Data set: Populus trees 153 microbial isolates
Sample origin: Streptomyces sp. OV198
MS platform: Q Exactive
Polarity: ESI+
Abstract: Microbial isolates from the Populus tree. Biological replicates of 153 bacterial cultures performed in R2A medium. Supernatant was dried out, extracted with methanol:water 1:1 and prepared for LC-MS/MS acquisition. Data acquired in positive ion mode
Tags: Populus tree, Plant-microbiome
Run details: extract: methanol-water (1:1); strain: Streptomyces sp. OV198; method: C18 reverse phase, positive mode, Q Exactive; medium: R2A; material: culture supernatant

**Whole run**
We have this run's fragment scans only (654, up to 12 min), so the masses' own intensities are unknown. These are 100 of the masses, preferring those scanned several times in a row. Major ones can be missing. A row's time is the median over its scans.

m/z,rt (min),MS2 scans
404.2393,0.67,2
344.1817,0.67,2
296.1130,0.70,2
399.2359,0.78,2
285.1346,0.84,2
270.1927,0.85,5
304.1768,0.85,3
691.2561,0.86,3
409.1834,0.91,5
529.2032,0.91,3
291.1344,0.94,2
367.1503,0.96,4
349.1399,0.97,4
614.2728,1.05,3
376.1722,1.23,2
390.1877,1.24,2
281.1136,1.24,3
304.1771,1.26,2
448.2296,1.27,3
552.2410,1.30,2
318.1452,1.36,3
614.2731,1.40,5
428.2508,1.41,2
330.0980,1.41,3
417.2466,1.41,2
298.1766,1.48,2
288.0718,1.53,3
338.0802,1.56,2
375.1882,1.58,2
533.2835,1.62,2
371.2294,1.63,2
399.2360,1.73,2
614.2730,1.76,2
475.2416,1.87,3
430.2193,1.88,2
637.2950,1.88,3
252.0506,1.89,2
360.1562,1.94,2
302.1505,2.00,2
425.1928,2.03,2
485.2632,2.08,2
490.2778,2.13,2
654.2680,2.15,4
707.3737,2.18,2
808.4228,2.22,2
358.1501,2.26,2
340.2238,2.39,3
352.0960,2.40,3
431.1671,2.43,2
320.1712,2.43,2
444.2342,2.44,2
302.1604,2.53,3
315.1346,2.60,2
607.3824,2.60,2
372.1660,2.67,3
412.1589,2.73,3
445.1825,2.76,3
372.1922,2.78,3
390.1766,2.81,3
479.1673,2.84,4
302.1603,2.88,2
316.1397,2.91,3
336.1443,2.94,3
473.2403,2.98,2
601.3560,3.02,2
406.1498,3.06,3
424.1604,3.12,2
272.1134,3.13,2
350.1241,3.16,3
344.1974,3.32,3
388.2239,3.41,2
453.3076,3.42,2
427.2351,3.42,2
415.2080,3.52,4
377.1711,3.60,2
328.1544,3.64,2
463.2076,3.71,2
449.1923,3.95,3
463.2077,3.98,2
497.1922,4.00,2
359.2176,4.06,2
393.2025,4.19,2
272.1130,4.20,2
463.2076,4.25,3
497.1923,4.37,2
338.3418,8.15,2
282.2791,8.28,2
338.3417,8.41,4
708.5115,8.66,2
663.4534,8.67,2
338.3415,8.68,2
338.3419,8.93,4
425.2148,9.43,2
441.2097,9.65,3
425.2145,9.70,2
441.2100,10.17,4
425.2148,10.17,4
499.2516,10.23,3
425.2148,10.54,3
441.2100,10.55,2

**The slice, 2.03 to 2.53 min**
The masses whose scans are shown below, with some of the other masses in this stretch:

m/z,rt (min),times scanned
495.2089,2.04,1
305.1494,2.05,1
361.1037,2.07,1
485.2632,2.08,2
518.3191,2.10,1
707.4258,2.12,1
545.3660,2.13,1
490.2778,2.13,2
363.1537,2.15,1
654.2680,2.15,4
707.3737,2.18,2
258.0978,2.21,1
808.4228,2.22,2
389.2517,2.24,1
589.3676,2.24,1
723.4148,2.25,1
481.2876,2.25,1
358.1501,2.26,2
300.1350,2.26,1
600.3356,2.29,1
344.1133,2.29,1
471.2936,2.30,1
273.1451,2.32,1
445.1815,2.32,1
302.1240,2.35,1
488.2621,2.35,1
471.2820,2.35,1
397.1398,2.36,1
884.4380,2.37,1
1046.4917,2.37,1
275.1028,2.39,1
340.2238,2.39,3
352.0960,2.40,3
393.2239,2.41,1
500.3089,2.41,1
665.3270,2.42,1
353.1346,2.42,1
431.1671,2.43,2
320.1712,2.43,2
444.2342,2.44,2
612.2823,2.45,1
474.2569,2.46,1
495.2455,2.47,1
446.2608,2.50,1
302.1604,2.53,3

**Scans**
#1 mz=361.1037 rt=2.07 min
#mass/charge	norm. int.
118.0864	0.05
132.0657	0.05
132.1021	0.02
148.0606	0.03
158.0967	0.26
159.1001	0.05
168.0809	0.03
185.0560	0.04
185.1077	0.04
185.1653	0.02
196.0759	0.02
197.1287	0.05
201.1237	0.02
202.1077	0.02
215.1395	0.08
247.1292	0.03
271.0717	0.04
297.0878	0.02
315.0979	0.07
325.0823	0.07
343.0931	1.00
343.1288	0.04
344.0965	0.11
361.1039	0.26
Candidate ion formulas, none certain: C12H22N2NaO7S+, score 0.63. Top candidate: [M+Na]+ of C12H22N2O7S. If C12H22N2NaO7S+: fragments: 343.0931 C12H20N2NaO6S+, 315.0979 C11H20N2NaO5S+, 215.1395 C10H19N2O3+, 197.1287 C10H17N2O2+, 185.0560 C7H9N2O4+, 158.0967 C11H12N+, 132.0657 C5H10NO3+, 118.0864 C5H12NO2+. Losses from the precursor: H2O to 343.0931.

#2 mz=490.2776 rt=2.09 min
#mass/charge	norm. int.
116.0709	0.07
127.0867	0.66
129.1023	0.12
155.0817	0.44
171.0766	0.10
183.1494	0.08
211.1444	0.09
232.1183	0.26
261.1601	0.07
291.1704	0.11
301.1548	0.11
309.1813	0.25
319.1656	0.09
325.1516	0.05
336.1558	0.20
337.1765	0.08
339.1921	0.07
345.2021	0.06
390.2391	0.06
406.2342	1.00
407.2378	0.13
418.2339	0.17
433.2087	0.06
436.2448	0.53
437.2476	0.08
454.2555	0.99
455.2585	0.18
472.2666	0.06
Ion formula probably C22H40N3O9+. A better scan would help confirm this.
Peak formulas, by exact mass:
- 116.0709 = C5H10NO2+
- 127.0867 = C6H11N2O+
- 129.1023 = C6H13N2O+
- 155.0817 = C7H11N2O2+
- 171.0766 = C7H11N2O3+
- 183.1494 = C10H19N2O+
- 211.1444 = C11H19N2O2+
- 232.1183 = C10H18NO5+
- 261.1601 = C15H21N2O2+
- 309.1813 = C16H25N2O4+ (C6H15NO5 lost)
- 339.1921 = C17H27N2O5+ (C5H13NO4 lost)
- 345.2021 = C16H29N2O6+ (C6H11NO3 lost)
- 390.2391 = C21H32N3O4+
- 406.2342 = C21H32N3O5+
- 418.2339 = C22H32N3O5+
- 436.2448 = C22H34N3O6+ (3 H2O lost)
- 454.2555 = C22H36N3O7+ (2 H2O lost)
- 472.2666 = C22H38N3O8+ (H2O lost)

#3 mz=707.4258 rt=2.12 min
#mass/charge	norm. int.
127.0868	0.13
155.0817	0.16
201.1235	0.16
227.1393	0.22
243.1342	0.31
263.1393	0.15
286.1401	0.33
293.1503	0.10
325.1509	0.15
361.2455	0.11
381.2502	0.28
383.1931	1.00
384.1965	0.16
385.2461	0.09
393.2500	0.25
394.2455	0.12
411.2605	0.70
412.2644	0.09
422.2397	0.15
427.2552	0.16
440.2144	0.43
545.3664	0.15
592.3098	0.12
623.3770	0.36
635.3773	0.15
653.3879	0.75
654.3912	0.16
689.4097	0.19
Low-mass fragments fit 155.0817 C7H11N2O2+, 127.0868 C6H11N2O+.

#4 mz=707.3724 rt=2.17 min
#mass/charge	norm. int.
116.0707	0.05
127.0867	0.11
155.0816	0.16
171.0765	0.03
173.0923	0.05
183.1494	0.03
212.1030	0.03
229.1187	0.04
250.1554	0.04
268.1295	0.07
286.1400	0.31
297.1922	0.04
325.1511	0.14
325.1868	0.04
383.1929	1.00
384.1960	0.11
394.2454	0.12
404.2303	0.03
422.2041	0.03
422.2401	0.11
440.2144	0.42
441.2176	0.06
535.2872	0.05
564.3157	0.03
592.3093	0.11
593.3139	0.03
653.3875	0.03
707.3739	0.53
Likely formula C32H50N8O10 ([M+H]+, ion C32H51N8O10+).
Peak formulas, by exact mass:
- 116.0707 = C5H10NO2+
- 127.0867 = C6H11N2O+
- 155.0816 = C7H11N2O2+
- 173.0923 = C7H13N2O3+
- 229.1187 = C10H17N2O4+
- 268.1295 = C12H18N3O4+
- 286.1400 = C12H20N3O5+
- 440.2144 = C19H30N5O7+
- 535.2872 = C25H39N6O7+ (C7H12N2O3 lost)
- 592.3093 = C27H42N7O8+ (C5H9NO2 lost)
- 707.3739 = C32H51N8O10+ (precursor)

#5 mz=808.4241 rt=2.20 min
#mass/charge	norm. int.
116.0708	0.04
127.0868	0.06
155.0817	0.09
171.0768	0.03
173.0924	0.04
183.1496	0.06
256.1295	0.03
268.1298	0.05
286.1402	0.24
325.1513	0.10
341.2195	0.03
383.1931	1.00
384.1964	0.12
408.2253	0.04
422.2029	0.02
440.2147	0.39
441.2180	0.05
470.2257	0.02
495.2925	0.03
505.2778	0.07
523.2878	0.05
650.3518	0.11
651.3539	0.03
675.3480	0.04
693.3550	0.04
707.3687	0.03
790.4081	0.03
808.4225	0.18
Low-mass fragments fit 155.0817 C7H11N2O2+, 127.0868 C6H11N2O+.

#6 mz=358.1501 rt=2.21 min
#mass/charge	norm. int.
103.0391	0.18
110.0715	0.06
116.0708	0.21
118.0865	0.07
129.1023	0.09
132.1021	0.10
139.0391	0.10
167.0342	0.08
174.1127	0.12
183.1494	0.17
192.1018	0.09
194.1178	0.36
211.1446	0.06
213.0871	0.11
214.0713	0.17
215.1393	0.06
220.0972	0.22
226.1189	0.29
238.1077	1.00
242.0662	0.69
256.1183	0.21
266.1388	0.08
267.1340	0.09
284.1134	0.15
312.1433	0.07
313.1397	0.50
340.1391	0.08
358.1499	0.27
Likely formula C16H23NO8 ([M+H]+, ion C16H24NO8+).
Peak formulas, by exact mass:
- 103.0391 = C4H7O3+
- 116.0708 = C5H10NO2+
- 118.0865 = C5H12NO2+
- 132.1021 = C6H14NO2+
- 139.0391 = C7H7O3+
- 167.0342 = C8H7O4+ (C8H17NO4 lost)
- 174.1127 = C8H16NO3+ (C8H8O5 lost)
- 192.1018 = C11H14NO2+ (C5H10O6 lost)
- 194.1178 = C11H16NO2+ (C5H8O6 lost)
- 214.0713 = C9H12NO5+ (C7H12O3 lost)
- 220.0972 = C12H14NO3+ (C4H10O5 lost)
- 238.1077 = C12H16NO4+ (C4H8O4 lost)
- 242.0662 = C10H12NO6+ (C6H12O2 lost)
- 256.1183 = C12H18NO5+ (C4H6O3 lost)
- 266.1388 = C14H20NO4+ (C2H4O4 lost)
- 284.1134 = C13H18NO6+ (C3H6O2 lost)
- 312.1433 = C15H22NO6+ (CH2O2 lost)
- 340.1391 = C16H22NO7+ (H2O lost)
- 358.1499 = C16H24NO8+ (precursor)

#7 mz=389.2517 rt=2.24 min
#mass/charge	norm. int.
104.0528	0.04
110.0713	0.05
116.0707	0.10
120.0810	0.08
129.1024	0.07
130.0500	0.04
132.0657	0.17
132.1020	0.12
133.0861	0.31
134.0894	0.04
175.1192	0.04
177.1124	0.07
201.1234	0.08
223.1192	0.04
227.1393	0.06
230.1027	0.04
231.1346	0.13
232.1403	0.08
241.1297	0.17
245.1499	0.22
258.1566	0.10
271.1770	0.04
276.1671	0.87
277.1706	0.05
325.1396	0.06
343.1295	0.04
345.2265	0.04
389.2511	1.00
Ion formula probably C16H33N6O5+.
Peak formulas, by exact mass:
- 110.0713 = C5H8N3+
- 116.0707 = C5H10NO2+
- 129.1024 = C6H13N2O+
- 130.0500 = C5H8NO3+
- 132.0657 = C5H10NO3+
- 132.1020 = C6H14NO2+
- 133.0861 = C6H13O3+
- 175.1192 = C6H15N4O2+
- 177.1124 = C8H17O4+
- 201.1234 = C9H17N2O3+ (C7H16N4O2 lost)
- 227.1393 = C11H19N2O3+ (C5H14N4O2 lost)
- 230.1027 = C10H16NO5+ (C6H17N5 lost)
- 231.1346 = C10H19N2O4+ (C6H14N4O lost)
- 232.1403 = C8H18N5O3+ (C8H15NO2 lost)
- 241.1297 = C10H17N4O3+ (C6H16N2O2 lost)
- 245.1499 = C11H21N2O4+ (C5H12N4O lost)
- 258.1566 = C10H20N5O3+ (C6H13NO2 lost)
- 271.1770 = C12H23N4O3+ (C4H10N2O2 lost)
- 276.1671 = C10H22N5O4+ (C6H11NO lost)
- 389.2511 = C16H33N6O5+ (precursor)

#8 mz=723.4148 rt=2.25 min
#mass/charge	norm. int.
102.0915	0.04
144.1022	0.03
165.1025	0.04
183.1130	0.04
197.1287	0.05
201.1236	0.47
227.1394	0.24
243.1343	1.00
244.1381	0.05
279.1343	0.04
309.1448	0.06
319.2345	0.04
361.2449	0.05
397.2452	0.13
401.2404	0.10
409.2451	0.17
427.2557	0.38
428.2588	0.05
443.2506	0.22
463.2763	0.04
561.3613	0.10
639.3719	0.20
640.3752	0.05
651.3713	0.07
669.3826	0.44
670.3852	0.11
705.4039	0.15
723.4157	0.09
[M+H]+ of C31H58N6O13; a weak lead is CC(=O)N(O)CCCCCNC(=O)CCC(=O)N(O)CCCCCNC(=O)CCC(=O)N(O)CCCCCNCC1(O)OC(CO)C(O)C1O or something close to it. Likely class: Organooxygen compounds.
Peak formulas, by exact mass:
- 102.0915 = C5H12NO+
- 183.1130 = C9H15N2O2+
- 197.1287 = C10H17N2O2+
- 201.1236 = C9H17N2O3+
- 227.1394 = C11H19N2O3+
- 243.1343 = C11H19N2O4+
- 319.2345 = C14H31N4O4+
- 361.2449 = C16H33N4O5+
- 463.2763 = C20H39N4O8+
- 561.3613 = C25H49N6O8+ (C6H10O5 lost)
- 669.3826 = C31H53N6O10+ (3 H2O lost)
- 705.4039 = C31H57N6O12+ (H2O lost)
- 723.4157 = C31H59N6O13+ (precursor)
Candidates for C31H58N6O13 [M+H]+, with the chance of each:
- CC(=O)N(O)CCCCCNC(=O)CCC(=O)N(O)CCCCCNC(=O)CCC(=O)N(O)CCCCCNCC1(O)OC(CO)C(O)C1O, p=0.39
- something else, p=0.61

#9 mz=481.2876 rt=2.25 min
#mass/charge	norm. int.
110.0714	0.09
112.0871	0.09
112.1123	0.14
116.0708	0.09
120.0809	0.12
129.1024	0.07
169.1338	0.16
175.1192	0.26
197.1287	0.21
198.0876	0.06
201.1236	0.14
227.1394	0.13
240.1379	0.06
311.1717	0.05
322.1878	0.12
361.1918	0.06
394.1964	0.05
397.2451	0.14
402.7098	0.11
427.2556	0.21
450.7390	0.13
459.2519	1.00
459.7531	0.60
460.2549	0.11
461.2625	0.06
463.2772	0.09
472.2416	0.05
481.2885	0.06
Losses from the precursor: 3 H2O to 427.2556. Low-mass fragments fit 169.1338 C9H17N2O+, 129.1024 C6H13N2O+, 116.0708 C5H10NO2+, 112.1123 C7H14N+, 112.0871 C5H10N3+, 110.0714 C5H8N3+.

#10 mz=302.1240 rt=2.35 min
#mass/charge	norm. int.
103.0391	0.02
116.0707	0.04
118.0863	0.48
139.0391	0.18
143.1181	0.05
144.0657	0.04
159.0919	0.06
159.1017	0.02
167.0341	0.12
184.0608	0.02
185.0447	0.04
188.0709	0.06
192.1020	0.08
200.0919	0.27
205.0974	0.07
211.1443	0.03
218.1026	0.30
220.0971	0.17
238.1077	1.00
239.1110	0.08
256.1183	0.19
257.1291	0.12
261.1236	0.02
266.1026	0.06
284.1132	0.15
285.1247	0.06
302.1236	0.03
Likely formula C13H19NO7 ([M+H]+, ion C13H20NO7+). Likely class: Carboxylic acids and derivatives.
Peak formulas, by exact mass:
- 116.0707 = C5H10NO2+ (C8H10O5 lost)
- 118.0863 = C5H12NO2+ (C8H8O5 lost)
- 139.0391 = C7H7O3+ (C6H13NO4 lost)
- 167.0341 = C8H7O4+ (C5H13NO3 lost)
- 185.0447 = C8H9O5+ (C5H11NO2 lost)
- 188.0709 = C11H10NO2+
- 192.1020 = C11H14NO2+ (C2H6O5 lost)
- 200.0919 = C9H14NO4+ (C4H6O3 lost)
- 218.1026 = C9H16NO5+ (C4H4O2 lost)
- 220.0971 = C12H14NO3+
- 238.1077 = C12H16NO4+ (CH2O2 + H2O lost)
- 256.1183 = C12H18NO5+ (CH2O2 lost)
- 266.1026 = C13H16NO5+ (2 H2O lost)
- 284.1132 = C13H18NO6+ (H2O lost)
- 302.1236 = C13H20NO7+ (precursor)

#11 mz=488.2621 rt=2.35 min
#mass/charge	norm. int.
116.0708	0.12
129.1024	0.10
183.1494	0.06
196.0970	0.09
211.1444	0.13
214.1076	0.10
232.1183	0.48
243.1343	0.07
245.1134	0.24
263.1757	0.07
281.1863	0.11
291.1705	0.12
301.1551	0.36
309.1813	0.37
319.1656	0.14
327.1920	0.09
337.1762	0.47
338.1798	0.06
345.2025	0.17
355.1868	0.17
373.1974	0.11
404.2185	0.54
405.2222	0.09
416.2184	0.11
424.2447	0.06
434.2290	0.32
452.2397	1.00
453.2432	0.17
Likely formula C22H37N3O9 ([M+H]+, ion C22H38N3O9+).
Peak formulas, by exact mass:
- 116.0708 = C5H10NO2+
- 129.1024 = C6H13N2O+
- 183.1494 = C10H19N2O+
- 196.0970 = C10H14NO3+
- 211.1444 = C11H19N2O2+
- 214.1076 = C10H16NO4+
- 232.1183 = C10H18NO5+
- 243.1343 = C11H19N2O4+
- 245.1134 = C10H17N2O5+
- 263.1757 = C15H23N2O2+
- 281.1863 = C15H25N2O3+
- 291.1705 = C16H23N2O3+ (C6H15NO6 lost)
- 309.1813 = C16H25N2O4+ (C6H13NO5 lost)
- 327.1920 = C16H27N2O5+ (C6H11NO4 lost)
- 337.1762 = C17H25N2O5+ (C5H13NO4 lost)
- 345.2025 = C16H29N2O6+ (C6H9NO3 lost)
- 355.1868 = C17H27N2O6+ (C5H11NO3 lost)
- 373.1974 = C17H29N2O7+ (C5H9NO2 lost)
- 404.2185 = C21H30N3O5+
- 416.2184 = C22H30N3O5+
- 424.2447 = C21H34N3O6+ (CH2O2 + H2O lost)
- 434.2290 = C22H32N3O6+ (3 H2O lost)
- 452.2397 = C22H34N3O7+ (2 H2O lost)

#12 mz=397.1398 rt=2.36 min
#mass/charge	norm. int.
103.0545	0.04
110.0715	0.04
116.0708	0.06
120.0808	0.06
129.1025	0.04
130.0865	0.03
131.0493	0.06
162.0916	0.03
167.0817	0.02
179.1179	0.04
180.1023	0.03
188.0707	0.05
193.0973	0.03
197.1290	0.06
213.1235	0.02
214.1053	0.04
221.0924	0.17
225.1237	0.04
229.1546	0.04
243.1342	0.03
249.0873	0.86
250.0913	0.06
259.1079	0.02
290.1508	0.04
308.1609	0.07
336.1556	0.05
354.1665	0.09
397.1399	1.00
Low-mass fragments fit 116.0708 C5H10NO2+.

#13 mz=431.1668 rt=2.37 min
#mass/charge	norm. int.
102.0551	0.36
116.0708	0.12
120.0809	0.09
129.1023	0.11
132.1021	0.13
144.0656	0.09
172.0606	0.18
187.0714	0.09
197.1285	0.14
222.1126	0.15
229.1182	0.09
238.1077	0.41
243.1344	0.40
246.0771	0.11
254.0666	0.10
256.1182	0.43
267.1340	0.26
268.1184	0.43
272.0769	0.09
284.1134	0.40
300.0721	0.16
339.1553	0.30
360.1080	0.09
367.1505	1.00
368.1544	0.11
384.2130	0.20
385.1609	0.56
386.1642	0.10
Likely formula C18H26N2O10 ([M+H]+, ion C18H27N2O10+). A better scan would help confirm this.
Peak formulas, by exact mass:
- 102.0551 = C4H8NO2+
- 116.0708 = C5H10NO2+
- 129.1023 = C6H13N2O+
- 132.1021 = C6H14NO2+
- 144.0656 = C6H10NO3+
- 172.0606 = C7H10NO4+
- 187.0714 = C7H11N2O4+
- 197.1285 = C10H17N2O2+
- 222.1126 = C12H16NO3+
- 229.1182 = C10H17N2O4+
- 238.1077 = C12H16NO4+ (C6H11NO6 lost)
- 243.1344 = C11H19N2O4+ (C7H8O6 lost)
- 254.0666 = C11H12NO6+ (C7H15NO4 lost)
- 256.1182 = C12H18NO5+ (C6H9NO5 lost)
- 267.1340 = C13H19N2O4+ (C5H8O6 lost)
- 268.1184 = C13H18NO5+ (C5H9NO5 lost)
- 272.0769 = C11H14NO7+ (C7H13NO3 lost)
- 284.1134 = C13H18NO6+ (C5H9NO4 lost)
- 300.0721 = C12H14NO8+ (C6H13NO2 lost)
- 339.1553 = C16H23N2O6+ (C2H4O4 lost)
- 360.1080 = C18H18NO7+
- 367.1505 = C17H23N2O7+ (CH2O2 + H2O lost)
- 385.1609 = C17H25N2O8+ (CH2O2 lost)

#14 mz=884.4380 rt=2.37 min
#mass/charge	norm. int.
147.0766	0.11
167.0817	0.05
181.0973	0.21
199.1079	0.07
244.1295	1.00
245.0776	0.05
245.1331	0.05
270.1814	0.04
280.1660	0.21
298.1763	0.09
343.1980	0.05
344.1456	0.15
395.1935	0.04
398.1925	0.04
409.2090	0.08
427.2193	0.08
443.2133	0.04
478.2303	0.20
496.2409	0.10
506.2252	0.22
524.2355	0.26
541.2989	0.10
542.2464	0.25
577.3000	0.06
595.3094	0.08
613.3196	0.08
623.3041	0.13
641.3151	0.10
Low-mass fragments fit 167.0817 C8H11N2O2+, 147.0766 C5H11N2O3+.

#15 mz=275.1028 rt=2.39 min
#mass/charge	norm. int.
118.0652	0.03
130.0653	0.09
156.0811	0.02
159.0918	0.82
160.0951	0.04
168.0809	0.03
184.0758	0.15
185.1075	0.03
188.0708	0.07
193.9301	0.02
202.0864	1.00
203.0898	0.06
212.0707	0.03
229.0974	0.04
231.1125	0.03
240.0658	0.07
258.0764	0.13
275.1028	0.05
Likely formula C14H14N2O4 ([M+H]+, ion C14H15N2O4+).
Peak formulas, by exact mass:
- 130.0653 = C9H8N+ (C5H7NO4 lost)
- 159.0918 = C10H11N2+ (C4H4O4 lost)
- 184.0758 = C12H10NO+ (C2H5NO3 lost)
- 188.0708 = C11H10NO2+ (C3H5NO2 lost)
- 202.0864 = C12H12NO2+ (C2H3NO2 lost)
- 240.0658 = C14H10NO3+ (H2O + NH3 lost)
- 258.0764 = C14H12NO4+ (NH3 lost)
- 275.1028 = C14H15N2O4+ (precursor)
Candidates for C14H14N2O4 [M+H]+, with the chance of each:
- CC1(C(=O)O)NC(C(=O)O)Cc2c1[nH]c1ccccc21, p=0.31
- O=C(O)CC1NC(C(=O)O)Cc2c1[nH]c1ccccc21 (in silico), p=0.09
- 3-(1H-indol-3-yl)-2-(2-oxopropanoylamino)propanoic acid, CC(=O)C(=O)NC(Cc1c[nH]c2ccccc12)C(=O)O (in silico), p=0.03
- something else, p=0.57

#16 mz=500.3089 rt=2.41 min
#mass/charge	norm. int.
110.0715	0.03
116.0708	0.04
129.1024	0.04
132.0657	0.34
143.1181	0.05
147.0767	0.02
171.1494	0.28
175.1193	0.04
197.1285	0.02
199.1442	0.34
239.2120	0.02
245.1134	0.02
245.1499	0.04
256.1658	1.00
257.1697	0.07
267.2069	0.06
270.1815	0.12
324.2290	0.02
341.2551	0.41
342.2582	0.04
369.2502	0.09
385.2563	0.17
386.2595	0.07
Ion formula probably C23H42N5O7+.
Peak formulas, by exact mass:
- 129.1024 = C6H13N2O+
- 132.0657 = C5H10NO3+
- 143.1181 = C7H15N2O+
- 171.1494 = C9H19N2O+
- 199.1442 = C10H19N2O2+
- 256.1658 = C12H22N3O3+
- 267.2069 = C15H27N2O2+
- 270.1815 = C13H24N3O3+
- 341.2551 = C17H33N4O3+ (C6H9NO4 lost)
- 369.2502 = C18H33N4O4+ (C5H9NO3 lost)
- 385.2563 = C19H35N3O5+•

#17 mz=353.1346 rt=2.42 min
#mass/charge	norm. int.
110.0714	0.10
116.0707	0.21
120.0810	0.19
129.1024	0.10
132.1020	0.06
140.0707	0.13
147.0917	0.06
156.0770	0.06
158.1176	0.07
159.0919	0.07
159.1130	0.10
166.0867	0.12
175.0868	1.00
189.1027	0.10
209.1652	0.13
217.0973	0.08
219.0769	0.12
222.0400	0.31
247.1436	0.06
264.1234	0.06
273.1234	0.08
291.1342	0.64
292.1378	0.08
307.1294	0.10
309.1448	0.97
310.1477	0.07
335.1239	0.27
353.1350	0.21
Tentatively Cc1cc2nc(C(=O)O)c(=O)n(CC(O)C(O)C(O)CO)c2cc1C (C16H20N2O7, [M+H]+). Likely class: Diazanaphthalenes.
Peak formulas, by exact mass:
- 116.0707 = C5H10NO2+
- 129.1024 = C6H13N2O+
- 132.1020 = C6H14NO2+
- 140.0707 = C7H10NO2+
- 147.0917 = C9H11N2+
- 158.1176 = C8H16NO2+ (C8H5NO5 lost)
- 159.0919 = C10H11N2+ (C6H10O7 lost)
- 159.1130 = C7H15N2O2+ (C9H6O5 lost)
- 166.0867 = C9H12NO2+ (C7H9NO5 lost)
- 175.0868 = C10H11N2O+ (C6H10O6 lost)
- 189.1027 = C11H13N2O+ (C5H8O6 lost)
- 217.0973 = C12H13N2O2+ (C4H8O5 lost)
- 219.0769 = C11H11N2O3+ (C5H10O4 lost)
- 222.0400 = C10H8NO5+ (C6H13NO2 lost)
- 247.1436 = C14H19N2O2+ (C2H2O5 lost)
- 264.1234 = C14H18NO4+ (C2H3NO3 lost)
- 273.1234 = C15H17N2O3+ (CH4O4 lost)
- 291.1342 = C15H19N2O4+ (CH2O3 lost)
- 307.1294 = C15H19N2O5+ (CH2O2 lost)
- 309.1448 = C15H21N2O5+ (CO2 lost)
- 335.1239 = C16H19N2O6+ (H2O lost)
- 353.1350 = C16H21N2O7+ (precursor)
Candidates for C16H20N2O7 [M+H]+, with the chance of each:
- Cc1cc2nc(C(=O)O)c(=O)n(CC(O)C(O)C(O)CO)c2cc1C, p=0.66
- something else, p=0.34

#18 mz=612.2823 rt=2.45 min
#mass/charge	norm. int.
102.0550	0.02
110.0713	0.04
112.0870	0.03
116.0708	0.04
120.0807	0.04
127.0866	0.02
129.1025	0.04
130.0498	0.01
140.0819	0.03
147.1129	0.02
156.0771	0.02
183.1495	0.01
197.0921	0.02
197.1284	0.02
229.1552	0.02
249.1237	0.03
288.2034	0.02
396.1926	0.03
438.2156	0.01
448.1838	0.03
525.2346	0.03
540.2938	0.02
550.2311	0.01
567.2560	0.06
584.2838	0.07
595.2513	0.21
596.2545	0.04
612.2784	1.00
Low-mass fragments fit 156.0771 C6H10N3O2+, 147.1129 C6H15N2O2+, 140.0819 C6H10N3O+, 130.0498 C5H8NO3+, 129.1025 C6H13N2O+, 127.0866 C6H11N2O+, 116.0708 C5H10NO2+, 112.0870 C5H10N3+, 110.0713 C5H8N3+, 102.0550 C4H8NO2+.

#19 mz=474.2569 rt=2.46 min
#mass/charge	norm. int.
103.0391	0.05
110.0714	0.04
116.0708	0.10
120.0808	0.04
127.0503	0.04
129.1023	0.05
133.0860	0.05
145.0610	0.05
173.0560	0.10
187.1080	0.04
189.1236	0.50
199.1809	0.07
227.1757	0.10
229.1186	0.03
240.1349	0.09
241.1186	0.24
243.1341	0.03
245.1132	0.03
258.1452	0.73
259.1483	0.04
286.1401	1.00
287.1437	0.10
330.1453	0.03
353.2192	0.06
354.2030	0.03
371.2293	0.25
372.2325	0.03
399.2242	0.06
Likely formula C20H35N5O8 ([M+H]+, ion C20H36N5O8+).
Peak formulas, by exact mass:
- 103.0391 = C4H7O3+
- 116.0708 = C5H10NO2+
- 129.1023 = C6H13N2O+
- 133.0860 = C6H13O3+
- 145.0610 = C5H9N2O3+
- 173.0560 = C6H9N2O4+
- 187.1080 = C8H15N2O3+
- 189.1236 = C8H17N2O3+
- 199.1809 = C11H23N2O+
- 227.1757 = C12H23N2O2+
- 240.1349 = C11H18N3O3+
- 241.1186 = C11H17N2O4+
- 258.1452 = C11H20N3O4+
- 286.1401 = C12H20N3O5+ (C8H16N2O3 lost)
- 353.2192 = C17H29N4O4+ (C3H7NO4 lost)
- 371.2293 = C17H31N4O5+ (C3H5NO3 lost)
- 399.2242 = C18H31N4O6+ (C2H5NO2 lost)

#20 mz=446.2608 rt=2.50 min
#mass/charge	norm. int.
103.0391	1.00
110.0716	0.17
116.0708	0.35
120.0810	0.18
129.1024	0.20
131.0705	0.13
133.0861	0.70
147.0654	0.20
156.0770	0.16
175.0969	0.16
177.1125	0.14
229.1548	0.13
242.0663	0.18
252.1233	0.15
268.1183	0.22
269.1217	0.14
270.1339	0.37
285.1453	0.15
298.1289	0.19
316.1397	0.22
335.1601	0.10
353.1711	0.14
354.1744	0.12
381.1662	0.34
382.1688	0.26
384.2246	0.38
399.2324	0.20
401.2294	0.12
Ion formula probably C19H36N5O7+. A better scan would help confirm this.
Peak formulas, by exact mass:
- 103.0391 = C4H7O3+
- 110.0716 = C5H8N3+
- 116.0708 = C5H10NO2+
- 129.1024 = C6H13N2O+
- 131.0705 = C6H11O3+
- 133.0861 = C6H13O3+
- 147.0654 = C6H11O4+
- 156.0770 = C6H10N3O2+
- 175.0969 = C8H15O4+
- 177.1125 = C8H17O4+
- 229.1548 = C11H21N2O3+
- 242.0663 = C10H12NO6+
- 252.1233 = C13H18NO4+ (C6H18N4O3 lost)
- 268.1183 = C13H18NO5+ (C6H18N4O2 lost)
- 270.1339 = C13H20NO5+ (C6H16N4O2 lost)
- 285.1453 = C13H21N2O5+ (C6H15N3O2 lost)
- 298.1289 = C14H20NO6+ (C5H16N4O lost)
- 316.1397 = C14H22NO7+ (C5H14N4 lost)
- 335.1601 = C17H23N2O5+
- 353.1711 = C17H25N2O6+
- 384.2246 = C17H30N5O5+ (C2H6O2 lost)

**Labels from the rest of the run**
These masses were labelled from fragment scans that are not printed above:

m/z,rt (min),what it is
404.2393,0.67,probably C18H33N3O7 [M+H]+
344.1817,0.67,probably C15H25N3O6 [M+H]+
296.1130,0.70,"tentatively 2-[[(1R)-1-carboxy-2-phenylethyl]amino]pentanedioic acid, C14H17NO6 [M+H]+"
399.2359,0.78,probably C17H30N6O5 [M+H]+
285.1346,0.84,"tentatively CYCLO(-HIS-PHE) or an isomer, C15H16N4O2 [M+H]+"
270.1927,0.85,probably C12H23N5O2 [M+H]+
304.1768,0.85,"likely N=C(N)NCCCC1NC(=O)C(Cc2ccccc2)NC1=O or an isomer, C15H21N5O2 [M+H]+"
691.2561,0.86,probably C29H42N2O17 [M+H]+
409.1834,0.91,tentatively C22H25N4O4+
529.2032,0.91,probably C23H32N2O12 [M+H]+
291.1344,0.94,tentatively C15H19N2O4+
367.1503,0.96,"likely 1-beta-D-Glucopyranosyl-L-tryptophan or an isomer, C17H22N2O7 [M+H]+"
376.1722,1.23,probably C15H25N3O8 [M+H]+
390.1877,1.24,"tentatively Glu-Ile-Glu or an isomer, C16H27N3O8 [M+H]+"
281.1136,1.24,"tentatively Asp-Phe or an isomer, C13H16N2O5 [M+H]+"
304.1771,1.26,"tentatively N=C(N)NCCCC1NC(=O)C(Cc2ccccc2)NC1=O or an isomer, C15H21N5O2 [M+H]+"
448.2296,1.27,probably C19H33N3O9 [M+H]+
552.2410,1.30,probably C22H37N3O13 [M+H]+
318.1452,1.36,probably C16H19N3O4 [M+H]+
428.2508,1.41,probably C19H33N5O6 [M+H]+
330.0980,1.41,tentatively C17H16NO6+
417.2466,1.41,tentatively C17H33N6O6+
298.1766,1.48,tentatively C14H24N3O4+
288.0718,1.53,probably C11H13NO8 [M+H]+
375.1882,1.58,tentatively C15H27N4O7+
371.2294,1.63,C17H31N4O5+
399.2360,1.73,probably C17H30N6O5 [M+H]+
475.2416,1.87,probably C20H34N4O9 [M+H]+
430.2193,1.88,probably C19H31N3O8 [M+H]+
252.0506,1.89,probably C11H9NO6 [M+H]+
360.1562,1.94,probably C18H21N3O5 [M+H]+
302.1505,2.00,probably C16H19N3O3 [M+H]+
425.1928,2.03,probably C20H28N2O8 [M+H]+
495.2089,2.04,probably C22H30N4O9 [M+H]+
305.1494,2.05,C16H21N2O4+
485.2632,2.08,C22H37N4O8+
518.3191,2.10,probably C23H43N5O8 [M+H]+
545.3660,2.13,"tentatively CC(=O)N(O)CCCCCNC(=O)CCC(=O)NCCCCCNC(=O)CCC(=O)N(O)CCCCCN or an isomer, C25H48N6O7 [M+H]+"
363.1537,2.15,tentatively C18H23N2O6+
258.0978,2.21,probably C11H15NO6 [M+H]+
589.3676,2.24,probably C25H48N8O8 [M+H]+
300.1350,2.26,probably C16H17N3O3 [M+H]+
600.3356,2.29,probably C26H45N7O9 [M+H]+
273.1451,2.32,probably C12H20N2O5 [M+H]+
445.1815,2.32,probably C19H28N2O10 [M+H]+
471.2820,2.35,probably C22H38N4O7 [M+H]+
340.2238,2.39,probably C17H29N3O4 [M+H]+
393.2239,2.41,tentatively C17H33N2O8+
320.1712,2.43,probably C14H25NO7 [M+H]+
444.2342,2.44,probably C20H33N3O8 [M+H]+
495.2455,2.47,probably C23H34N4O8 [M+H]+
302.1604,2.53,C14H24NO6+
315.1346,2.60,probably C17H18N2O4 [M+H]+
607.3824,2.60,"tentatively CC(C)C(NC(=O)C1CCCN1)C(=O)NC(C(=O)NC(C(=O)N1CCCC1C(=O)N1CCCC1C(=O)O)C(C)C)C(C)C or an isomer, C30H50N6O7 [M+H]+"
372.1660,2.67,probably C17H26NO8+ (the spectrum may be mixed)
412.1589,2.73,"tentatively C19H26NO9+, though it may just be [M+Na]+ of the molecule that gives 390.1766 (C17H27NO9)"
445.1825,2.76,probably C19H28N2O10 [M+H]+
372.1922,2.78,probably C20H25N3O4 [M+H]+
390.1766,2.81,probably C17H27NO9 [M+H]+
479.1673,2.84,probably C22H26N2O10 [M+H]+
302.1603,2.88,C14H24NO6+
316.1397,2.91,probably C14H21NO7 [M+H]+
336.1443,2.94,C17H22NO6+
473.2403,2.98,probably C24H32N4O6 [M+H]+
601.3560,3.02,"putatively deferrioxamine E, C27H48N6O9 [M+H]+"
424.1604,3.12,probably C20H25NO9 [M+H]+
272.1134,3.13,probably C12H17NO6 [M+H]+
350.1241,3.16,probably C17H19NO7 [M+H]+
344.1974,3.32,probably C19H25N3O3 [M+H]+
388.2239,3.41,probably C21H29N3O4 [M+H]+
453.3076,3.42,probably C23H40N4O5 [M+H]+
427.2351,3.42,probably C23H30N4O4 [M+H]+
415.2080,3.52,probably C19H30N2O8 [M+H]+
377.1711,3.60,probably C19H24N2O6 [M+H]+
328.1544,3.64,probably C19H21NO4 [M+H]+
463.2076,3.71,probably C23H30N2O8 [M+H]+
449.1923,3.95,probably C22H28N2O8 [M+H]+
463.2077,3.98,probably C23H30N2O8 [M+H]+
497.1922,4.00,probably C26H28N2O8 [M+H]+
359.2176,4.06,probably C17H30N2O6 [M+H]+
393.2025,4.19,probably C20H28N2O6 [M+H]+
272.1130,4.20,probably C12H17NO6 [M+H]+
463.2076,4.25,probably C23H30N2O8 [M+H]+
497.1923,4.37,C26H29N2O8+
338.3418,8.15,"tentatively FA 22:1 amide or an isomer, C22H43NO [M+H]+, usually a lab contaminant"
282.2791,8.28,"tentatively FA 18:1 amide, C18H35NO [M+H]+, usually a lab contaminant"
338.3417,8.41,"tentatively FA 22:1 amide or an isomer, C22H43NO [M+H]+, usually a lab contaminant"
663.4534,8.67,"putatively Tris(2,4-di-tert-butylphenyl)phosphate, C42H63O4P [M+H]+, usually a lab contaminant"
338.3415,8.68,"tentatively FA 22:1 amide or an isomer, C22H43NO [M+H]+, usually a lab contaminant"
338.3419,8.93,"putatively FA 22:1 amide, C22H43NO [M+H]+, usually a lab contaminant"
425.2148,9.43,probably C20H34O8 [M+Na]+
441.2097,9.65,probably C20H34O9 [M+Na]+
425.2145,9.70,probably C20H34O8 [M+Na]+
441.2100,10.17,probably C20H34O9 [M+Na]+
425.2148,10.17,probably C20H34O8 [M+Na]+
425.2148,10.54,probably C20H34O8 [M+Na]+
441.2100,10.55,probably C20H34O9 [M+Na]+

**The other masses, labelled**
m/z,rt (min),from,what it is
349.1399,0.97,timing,probably [M+H-H2O]+ of the molecule that gives 367.1503 (likely 1-beta-D-Glucopyranosyl-L-tryptophan or an isomer)
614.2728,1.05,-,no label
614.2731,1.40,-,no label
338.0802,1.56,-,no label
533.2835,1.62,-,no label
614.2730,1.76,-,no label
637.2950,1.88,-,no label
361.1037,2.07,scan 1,no label
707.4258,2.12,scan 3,no label
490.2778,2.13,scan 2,tentatively C22H40N3O9+
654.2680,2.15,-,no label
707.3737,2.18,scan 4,probably C32H50N8O10 [M+H]+
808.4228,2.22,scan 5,no label
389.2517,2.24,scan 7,tentatively C16H33N6O5+
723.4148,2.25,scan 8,"tentatively CC(=O)N(O)CCCCCNC(=O)CCC(=O)N(O)CCCCCNC(=O)CCC(=O)N(O)CCCCCNCC1(O)OC(CO)C(O)C1O or an isomer, C31H58N6O13 [M+H]+"
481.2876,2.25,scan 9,no label
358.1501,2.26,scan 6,probably C16H23NO8 [M+H]+
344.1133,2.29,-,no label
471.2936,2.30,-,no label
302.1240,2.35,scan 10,probably C13H19NO7 [M+H]+
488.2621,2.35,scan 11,probably C22H37N3O9 [M+H]+
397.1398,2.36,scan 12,no label
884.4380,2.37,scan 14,no label
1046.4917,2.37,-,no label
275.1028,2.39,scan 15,probably C14H14N2O4 [M+H]+
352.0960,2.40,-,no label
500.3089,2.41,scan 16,tentatively C23H42N5O7+
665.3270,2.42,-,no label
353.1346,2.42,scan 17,"tentatively Cc1cc2nc(C(=O)O)c(=O)n(CC(O)C(O)C(O)CO)c2cc1C, C16H20N2O7 [M+H]+"
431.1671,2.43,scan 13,probably C18H26N2O10 [M+H]+
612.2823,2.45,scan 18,no label
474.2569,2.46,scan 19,probably C20H35N5O8 [M+H]+
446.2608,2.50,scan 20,tentatively C19H36N5O7+
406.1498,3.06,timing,probably [M+H-H2O]+ of the molecule that gives 424.1604 (C20H25NO9)
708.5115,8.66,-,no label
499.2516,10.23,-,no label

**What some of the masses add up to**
- At 0.96 min, 2 masses probably come from one molecule, likely 1-beta-D-Glucopyranosyl-L-tryptophan or an isomer (C17H22N2O7): 367.1503 [M+H]+ and 349.1399 [M+H-H2O]+.
- At 3.12 min, 2 masses probably come from one molecule, C20H25NO9: 424.1604 [M+H]+ and 406.1498 [M+H-H2O]+.